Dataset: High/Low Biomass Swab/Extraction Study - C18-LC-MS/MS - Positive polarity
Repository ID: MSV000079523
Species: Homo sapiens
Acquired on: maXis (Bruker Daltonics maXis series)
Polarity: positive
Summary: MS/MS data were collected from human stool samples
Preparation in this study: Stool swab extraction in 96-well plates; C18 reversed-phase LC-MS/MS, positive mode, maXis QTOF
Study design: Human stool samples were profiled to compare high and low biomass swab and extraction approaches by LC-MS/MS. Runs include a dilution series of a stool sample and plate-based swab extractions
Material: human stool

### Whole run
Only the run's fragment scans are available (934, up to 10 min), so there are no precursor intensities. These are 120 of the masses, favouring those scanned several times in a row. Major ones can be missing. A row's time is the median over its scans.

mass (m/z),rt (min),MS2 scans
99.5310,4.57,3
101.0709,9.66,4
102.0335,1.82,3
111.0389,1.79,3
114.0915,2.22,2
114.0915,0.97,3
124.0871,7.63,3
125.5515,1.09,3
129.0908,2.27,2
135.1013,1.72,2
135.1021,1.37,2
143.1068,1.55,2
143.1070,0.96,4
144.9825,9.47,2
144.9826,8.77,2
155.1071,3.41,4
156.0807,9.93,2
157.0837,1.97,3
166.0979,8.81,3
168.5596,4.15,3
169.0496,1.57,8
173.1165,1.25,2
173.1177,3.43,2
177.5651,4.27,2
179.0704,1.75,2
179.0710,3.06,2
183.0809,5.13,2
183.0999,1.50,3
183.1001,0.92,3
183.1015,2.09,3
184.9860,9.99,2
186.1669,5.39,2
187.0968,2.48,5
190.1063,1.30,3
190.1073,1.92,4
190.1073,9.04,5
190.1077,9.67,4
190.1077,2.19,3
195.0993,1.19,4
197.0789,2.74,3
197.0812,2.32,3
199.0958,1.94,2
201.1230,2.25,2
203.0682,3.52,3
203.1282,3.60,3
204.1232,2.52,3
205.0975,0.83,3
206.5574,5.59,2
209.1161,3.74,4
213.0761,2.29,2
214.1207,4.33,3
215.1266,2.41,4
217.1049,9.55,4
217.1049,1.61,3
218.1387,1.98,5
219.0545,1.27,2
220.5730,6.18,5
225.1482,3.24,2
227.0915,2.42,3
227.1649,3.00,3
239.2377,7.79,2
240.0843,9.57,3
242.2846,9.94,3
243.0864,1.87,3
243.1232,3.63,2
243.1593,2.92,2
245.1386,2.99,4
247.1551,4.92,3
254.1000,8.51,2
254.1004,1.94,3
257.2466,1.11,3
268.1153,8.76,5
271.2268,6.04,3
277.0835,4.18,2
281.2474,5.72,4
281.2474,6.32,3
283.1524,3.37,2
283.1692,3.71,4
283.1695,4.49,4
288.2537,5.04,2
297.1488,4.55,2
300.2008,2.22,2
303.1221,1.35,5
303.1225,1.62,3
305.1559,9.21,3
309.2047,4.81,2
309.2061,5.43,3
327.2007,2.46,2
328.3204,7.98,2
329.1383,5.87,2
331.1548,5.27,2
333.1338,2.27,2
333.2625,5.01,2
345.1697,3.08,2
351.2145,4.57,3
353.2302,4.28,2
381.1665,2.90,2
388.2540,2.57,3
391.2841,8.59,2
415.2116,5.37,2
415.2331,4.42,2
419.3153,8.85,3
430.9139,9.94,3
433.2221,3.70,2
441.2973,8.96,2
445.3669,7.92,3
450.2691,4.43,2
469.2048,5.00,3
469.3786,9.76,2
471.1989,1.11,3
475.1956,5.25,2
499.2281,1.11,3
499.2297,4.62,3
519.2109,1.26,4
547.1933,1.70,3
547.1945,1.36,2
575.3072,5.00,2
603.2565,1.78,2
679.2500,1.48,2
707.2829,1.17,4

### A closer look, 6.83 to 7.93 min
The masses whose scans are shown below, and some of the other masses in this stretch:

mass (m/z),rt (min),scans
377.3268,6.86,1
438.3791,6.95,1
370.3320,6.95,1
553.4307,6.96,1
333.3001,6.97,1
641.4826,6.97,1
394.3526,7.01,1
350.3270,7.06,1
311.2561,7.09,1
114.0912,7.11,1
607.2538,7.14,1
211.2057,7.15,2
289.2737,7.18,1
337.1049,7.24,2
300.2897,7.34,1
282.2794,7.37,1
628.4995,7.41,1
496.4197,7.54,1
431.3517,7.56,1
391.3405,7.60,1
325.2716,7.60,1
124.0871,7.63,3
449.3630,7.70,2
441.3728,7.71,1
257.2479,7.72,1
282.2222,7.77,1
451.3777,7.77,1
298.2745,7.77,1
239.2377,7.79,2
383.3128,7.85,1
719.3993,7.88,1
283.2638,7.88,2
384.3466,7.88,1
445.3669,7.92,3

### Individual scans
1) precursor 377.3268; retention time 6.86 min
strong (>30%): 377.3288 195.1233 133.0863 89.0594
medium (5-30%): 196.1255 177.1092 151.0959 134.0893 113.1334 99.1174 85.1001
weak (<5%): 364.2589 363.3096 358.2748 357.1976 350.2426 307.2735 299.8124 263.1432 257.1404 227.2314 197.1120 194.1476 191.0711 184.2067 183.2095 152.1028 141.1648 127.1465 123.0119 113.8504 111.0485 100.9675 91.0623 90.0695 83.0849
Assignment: Likely formula C21H44O5 ([M+H]+, ion C21H45O5+). (p = 0.94).
Possible structures for C21H44O5 [M+H]+ (probability): 2-[2-[2-(2-tridecoxyethoxy)ethoxy]ethoxy]ethanol, CCCCCCCCCCCCCOCCOCCOCCOCCO, p=0.43 | 2-[2-[2-[2-(11-methyldodecoxy)ethoxy]ethoxy]ethoxy]ethanol, CC(C)CCCCCCCCCCOCCOCCOCCOCCO, p=0.05 | none of these, p=0.52
Peak formulas, by exact mass: 377.3288 precursor | 363.3096 C20H43O5+ (loss of CH2) | 195.1233 C8H19O5+ | 151.0959 C6H15O4+ | 113.1334 C8H17+ | 99.1174 C7H15+ | 85.1001 C6H13+

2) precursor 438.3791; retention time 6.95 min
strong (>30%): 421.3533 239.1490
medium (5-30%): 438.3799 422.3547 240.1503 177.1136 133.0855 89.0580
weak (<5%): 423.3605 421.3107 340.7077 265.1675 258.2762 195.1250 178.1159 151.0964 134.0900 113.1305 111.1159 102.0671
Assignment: Likely formula C23H48O6 ([M+NH4]+, ion C23H52NO6+). (p = 0.95).
Possible structures for C23H48O6 [M+NH4]+ (probability): 2-[2-[2-[2-(2-tridecoxyethoxy)ethoxy]ethoxy]ethoxy]ethanol, CCCCCCCCCCCCCOCCOCCOCCOCCOCCO, p=0.37 | CCCCCCCCCCC(C)COCCOCCOCCOCCOCCO (in silico), p=0.03 | none of these, p=0.60
Peak formulas, by exact mass: 438.3799 precursor | 421.3533 C23H49O6+ (loss of NH3) | 239.1490 C10H23O6+ | 151.0964 C6H15O4+

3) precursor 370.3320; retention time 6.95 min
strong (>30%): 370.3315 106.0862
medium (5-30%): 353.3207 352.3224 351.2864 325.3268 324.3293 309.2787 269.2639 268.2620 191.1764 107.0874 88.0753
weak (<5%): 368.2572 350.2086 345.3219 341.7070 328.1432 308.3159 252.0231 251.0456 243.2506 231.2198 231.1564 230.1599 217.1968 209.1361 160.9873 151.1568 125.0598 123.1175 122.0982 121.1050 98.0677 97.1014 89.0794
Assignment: Composition C22H44NO3+; not identified further. (p = 1.00).
Peak formulas, by exact mass: 370.3315 precursor | 352.3224 C22H42NO2+ (loss of H2O) | 324.3293 C21H42NO+ (loss of CH2O2) | 309.2787 C20H37O2+ (loss of C2H7NO) | 268.2620 C17H34NO+ | 125.0598 C7H9O2+ | 123.1175 C9H15+ | 106.0862 C4H12NO2+ | 97.1014 C7H13+ | 88.0753 C4H10NO+

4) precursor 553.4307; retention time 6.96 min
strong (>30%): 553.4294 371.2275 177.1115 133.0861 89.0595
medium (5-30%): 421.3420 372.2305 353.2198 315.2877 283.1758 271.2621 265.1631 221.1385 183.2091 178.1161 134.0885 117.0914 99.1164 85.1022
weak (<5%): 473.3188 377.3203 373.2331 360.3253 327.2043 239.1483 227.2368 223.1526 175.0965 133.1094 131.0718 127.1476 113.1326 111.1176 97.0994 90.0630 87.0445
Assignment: Likely formula C29H60O9 ([M+H]+, ion C29H61O9+). (p = 0.97).
Possible structures for C29H60O9 [M+H]+ (probability): CCCCCCCCCCCCCOCCOCCOCCOCCOCCOCCOCCOCCO, p=0.36 | CC(C)CCCCCCCCCCOCCOCCOCCOCCOCCOCCOCCOCCO, p=0.05 | none of these, p=0.59
Peak formulas, by exact mass: 553.4294 precursor | 371.2275 C16H35O9+ | 353.2198 C16H33O8+ | 327.2043 C14H31O8+ | 315.2877 C19H39O3+ | 283.1758 C12H27O7+ | 271.2621 C17H35O2+ | 265.1631 C12H25O6+ | 239.1483 C10H23O6+ | 227.2368 C15H31O+ | 221.1385 C10H21O5+ | 177.1115 C8H17O4+ | 175.0965 C8H15O4+ | 133.0861 C6H13O3+ | 131.0718 C6H11O3+ | 127.1476 C9H19+ | 117.0914 C6H13O2+ | 113.1326 C8H17+ | 111.1176 C8H15+ | 99.1164 C7H15+ | 89.0595 C4H9O2+ | 85.1022 C6H13+

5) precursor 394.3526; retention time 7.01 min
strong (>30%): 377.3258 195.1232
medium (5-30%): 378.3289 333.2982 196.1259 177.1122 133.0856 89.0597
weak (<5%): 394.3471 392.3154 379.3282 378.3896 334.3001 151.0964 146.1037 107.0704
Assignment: Likely formula C21H44O5 ([M+NH4]+, ion C21H48NO5+). (p = 0.91).
Possible structures for C21H44O5 [M+NH4]+ (probability): 2-[2-[2-(2-tridecoxyethoxy)ethoxy]ethoxy]ethanol, CCCCCCCCCCCCCOCCOCCOCCOCCO, p=0.25 | 2-[2-[2-[2-(11-methyldodecoxy)ethoxy]ethoxy]ethoxy]ethanol, CC(C)CCCCCCCCCCOCCOCCOCCOCCO, p=0.03 | none of these, p=0.72
Peak formulas, by exact mass: 377.3258 C21H45O5+ (loss of NH3) | 333.2982 C19H41O4+ (loss of C2H7NO) | 195.1232 C8H19O5+ | 151.0964 C6H15O4+ | 107.0704 C4H11O3+

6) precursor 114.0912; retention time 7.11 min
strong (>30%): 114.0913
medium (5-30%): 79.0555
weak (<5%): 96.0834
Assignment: Composition C6H12NO+; not identified further. (p = 1.00).
Peak formulas, by exact mass: 114.0913 precursor | 79.0555 C6H7+ (loss of H2O + NH3)

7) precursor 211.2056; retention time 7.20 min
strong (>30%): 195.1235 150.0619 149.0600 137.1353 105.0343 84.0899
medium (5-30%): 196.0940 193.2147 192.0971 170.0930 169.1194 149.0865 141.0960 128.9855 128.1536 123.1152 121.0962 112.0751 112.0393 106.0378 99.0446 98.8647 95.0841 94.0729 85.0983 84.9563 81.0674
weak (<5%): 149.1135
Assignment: Best ion formula, uncertain: C14H27O+. A better scan would help confirm this. Some main peaks are unassigned, so the spectrum may be mixed.

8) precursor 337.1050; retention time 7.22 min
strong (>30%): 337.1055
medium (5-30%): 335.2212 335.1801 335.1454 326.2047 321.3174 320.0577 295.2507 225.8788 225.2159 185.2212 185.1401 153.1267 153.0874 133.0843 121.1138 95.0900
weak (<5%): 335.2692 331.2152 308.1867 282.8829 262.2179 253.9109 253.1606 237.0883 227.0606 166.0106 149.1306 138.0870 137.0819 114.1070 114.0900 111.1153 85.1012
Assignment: Composition C18H18NaO5+; not identified further. This ion alone may not settle the call.

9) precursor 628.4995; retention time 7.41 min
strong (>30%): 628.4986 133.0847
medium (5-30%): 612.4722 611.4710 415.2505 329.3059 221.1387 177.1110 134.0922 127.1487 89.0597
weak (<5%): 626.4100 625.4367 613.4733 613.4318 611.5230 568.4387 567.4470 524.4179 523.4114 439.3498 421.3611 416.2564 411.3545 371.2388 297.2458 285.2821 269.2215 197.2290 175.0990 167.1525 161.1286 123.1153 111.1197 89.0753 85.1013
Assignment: Likely formula C32H66O10 ([M+NH4]+, ion C32H70NO10+). (p = 0.93).
Possible structures for C32H66O10 [M+NH4]+ (probability): CCCCCCCCCCCCCCOCCOCCOCCOCCOCCOCCOCCOCCOCCO, p=0.47 | none of these, p=0.53
Peak formulas, by exact mass: 628.4986 precursor | 611.4710 C32H67O10+ (loss of NH3) | 568.4387 C29H62NO9+ (loss of C3H8O) | 567.4470 C30H63O9+ (loss of C2H7NO) | 524.4179 C27H58NO8+ | 415.2505 C18H39O10+ | 329.3059 C20H41O3+ | 221.1387 C10H21O5+ | 177.1110 C8H17O4+ | 133.0847 C6H13O3+ | 127.1487 C9H19+ | 89.0597 C4H9O2+ | 85.1013 C6H13+

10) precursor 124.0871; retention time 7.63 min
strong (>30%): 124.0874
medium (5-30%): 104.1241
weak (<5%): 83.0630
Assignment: Composition C6H10N3+; not identified further. A better scan would help confirm this.

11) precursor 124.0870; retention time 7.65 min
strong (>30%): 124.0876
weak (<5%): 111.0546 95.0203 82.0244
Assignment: Best ion formula, uncertain: C6H10N3+. A better scan would help confirm this.

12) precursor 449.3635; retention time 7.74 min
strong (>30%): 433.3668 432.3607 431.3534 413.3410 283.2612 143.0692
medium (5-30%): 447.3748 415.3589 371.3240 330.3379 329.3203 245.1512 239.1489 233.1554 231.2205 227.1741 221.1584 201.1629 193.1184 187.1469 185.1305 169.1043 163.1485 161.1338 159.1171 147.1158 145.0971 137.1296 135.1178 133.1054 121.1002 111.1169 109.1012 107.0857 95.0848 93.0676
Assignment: Best ion formula, uncertain: C28H49O4+. A better scan would help confirm this. (p = 0.84).
Peak formulas, by exact mass: 431.3534 C28H47O3+ (loss of H2O) | 413.3410 C28H45O2+ (loss of 2 H2O) | 329.3203 C24H41+ | 283.2612 C18H35O2+ | 233.1554 C15H21O2+ | 201.1629 C15H21+ | 187.1469 C14H19+ | 163.1485 C12H19+ | 161.1338 C12H17+ | 159.1171 C12H15+ | 147.1158 C11H15+ | 143.0692 C7H11O3+ | 135.1178 C10H15+ | 121.1002 C9H13+ | 111.1169 C8H15+ | 109.1012 C8H13+ | 107.0857 C8H11+ | 95.0848 C7H11+

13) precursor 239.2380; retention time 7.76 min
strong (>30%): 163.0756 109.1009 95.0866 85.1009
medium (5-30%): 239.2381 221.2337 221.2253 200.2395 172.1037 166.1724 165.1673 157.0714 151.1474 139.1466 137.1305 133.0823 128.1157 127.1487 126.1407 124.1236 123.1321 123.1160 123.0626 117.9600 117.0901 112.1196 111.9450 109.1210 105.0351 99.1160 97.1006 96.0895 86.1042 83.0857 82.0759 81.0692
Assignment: Composition C16H31O+; not identified further. (p = 1.00). Likely class: Fatty Acyls.
Peak formulas, by exact mass: 239.2381 precursor | 221.2253 C16H29+ (loss of H2O) | 151.1474 C11H19+ (loss of C5H12O) | 127.1487 C9H19+ | 123.1160 C9H15+ | 109.1009 C8H13+ | 99.1160 C7H15+ | 97.1006 C7H13+ | 95.0866 C7H11+ | 85.1009 C6H13+ | 83.0857 C6H11+ | 81.0692 C6H9+

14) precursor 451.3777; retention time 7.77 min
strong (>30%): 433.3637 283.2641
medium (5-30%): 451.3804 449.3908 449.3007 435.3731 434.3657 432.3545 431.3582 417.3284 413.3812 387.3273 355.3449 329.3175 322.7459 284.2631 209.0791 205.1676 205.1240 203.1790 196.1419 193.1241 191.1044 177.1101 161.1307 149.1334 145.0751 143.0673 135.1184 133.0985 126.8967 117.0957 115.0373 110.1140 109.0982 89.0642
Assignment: Best ion formula, uncertain: C28H51O4+. Some main peaks are unassigned, so the spectrum may be mixed.

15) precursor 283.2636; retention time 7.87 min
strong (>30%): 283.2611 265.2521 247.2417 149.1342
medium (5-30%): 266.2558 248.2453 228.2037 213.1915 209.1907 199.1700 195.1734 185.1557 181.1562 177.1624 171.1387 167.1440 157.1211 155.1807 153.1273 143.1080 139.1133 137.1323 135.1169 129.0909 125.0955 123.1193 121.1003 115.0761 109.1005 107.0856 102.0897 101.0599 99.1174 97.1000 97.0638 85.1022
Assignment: Composition C18H35O2+; not identified further. (p = 1.00).
Peak formulas, by exact mass: 283.2611 precursor | 265.2521 C18H33O+ (loss of H2O) | 247.2417 C18H31+ (loss of 2 H2O) | 209.1907 C14H25O+ (loss of C4H10O) | 199.1700 C12H23O2+ (loss of C6H12) | 195.1734 C13H23O+ (loss of C5H12O) | 171.1387 C10H19O2+ | 167.1440 C11H19O+ | 157.1211 C9H17O2+ | 155.1807 C11H23+ | 153.1273 C10H17O+ | 143.1080 C8H15O2+ | 139.1133 C9H15O+ | 137.1323 C10H17+ | 135.1169 C10H15+ | 129.0909 C7H13O2+ | 125.0955 C8H13O+ | 121.1003 C9H13+ | 115.0761 C6H11O2+ | 109.1005 C8H13+ | 107.0856 C8H11+ | 101.0599 C5H9O2+ | 99.1174 C7H15+ | 97.1000 C7H13+ | 97.0638 C6H9O+ | 85.1022 C6H13+

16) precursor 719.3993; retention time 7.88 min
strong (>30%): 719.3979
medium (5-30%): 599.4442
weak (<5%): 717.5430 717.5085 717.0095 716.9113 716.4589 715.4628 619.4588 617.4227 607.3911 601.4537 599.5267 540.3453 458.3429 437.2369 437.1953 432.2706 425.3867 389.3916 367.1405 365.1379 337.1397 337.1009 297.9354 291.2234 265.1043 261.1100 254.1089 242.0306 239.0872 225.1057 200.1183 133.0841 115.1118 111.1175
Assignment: Fragments with one fitting formula: 111.1175 C8H15+. Formula: undetermined. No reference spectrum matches.

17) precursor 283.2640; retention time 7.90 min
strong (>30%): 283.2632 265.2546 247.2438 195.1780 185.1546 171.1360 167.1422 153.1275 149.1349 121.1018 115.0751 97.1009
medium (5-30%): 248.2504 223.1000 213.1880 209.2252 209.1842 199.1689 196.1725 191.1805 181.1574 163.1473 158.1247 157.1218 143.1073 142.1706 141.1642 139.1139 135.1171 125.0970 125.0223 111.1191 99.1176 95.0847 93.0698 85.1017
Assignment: Composition C18H35O2+; not identified further. (p = 1.00).
Peak formulas, by exact mass: 283.2632 precursor | 265.2546 C18H33O+ (loss of H2O) | 247.2438 C18H31+ (loss of 2 H2O) | 209.2252 C15H29+ (loss of C3H6O2) | 199.1689 C12H23O2+ (loss of C6H12) | 185.1546 C11H21O2+ (loss of C7H14) | 181.1574 C12H21O+ | 167.1422 C11H19O+ | 157.1218 C9H17O2+ | 153.1275 C10H17O+ | 143.1073 C8H15O2+ | 141.1642 C10H21+ | 135.1171 C10H15+ | 125.0970 C8H13O+ | 121.1018 C9H13+ | 115.0751 C6H11O2+ | 99.1176 C7H15+ | 97.1009 C7H13+ | 95.0847 C7H11+ | 93.0698 C7H9+ | 85.1017 C6H13+

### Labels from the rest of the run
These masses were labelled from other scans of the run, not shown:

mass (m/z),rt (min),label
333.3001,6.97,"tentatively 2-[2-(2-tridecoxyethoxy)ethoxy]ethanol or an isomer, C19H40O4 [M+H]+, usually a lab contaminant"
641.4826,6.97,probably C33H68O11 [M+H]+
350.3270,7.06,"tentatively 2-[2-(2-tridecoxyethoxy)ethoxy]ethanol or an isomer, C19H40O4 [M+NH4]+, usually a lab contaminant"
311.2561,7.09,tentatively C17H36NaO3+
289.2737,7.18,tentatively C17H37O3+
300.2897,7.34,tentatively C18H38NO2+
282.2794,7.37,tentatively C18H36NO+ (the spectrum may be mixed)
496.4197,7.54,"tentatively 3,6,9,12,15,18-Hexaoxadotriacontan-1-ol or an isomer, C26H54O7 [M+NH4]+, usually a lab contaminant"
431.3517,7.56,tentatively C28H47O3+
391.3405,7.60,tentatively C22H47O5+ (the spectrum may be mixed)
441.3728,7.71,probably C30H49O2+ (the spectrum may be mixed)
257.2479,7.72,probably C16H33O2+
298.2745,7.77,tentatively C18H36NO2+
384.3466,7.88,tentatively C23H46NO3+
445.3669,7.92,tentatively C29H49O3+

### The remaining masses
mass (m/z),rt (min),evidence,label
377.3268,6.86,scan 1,probably C21H44O5 [M+H]+
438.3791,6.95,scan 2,probably C23H48O6 [M+NH4]+
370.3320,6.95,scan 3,C22H44NO3+
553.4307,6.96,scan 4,probably C29H60O9 [M+H]+
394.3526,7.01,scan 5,probably C21H44O5 [M+NH4]+
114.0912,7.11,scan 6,C6H12NO+
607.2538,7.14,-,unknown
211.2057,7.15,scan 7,tentatively C14H27O+ (the spectrum may be mixed)
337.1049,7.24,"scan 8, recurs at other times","probably C18H18NaO5+ (perhaps background, or a peak's tail)"
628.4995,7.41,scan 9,probably C32H66O10 [M+NH4]+
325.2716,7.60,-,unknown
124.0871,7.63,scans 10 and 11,probably C6H10N3+
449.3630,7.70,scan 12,tentatively C28H49O4+
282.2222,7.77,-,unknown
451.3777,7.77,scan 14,tentatively C28H51O4+ (the spectrum may be mixed)
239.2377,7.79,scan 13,C16H31O+
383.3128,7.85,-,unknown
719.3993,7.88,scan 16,unknown
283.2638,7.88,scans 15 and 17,C18H35O2+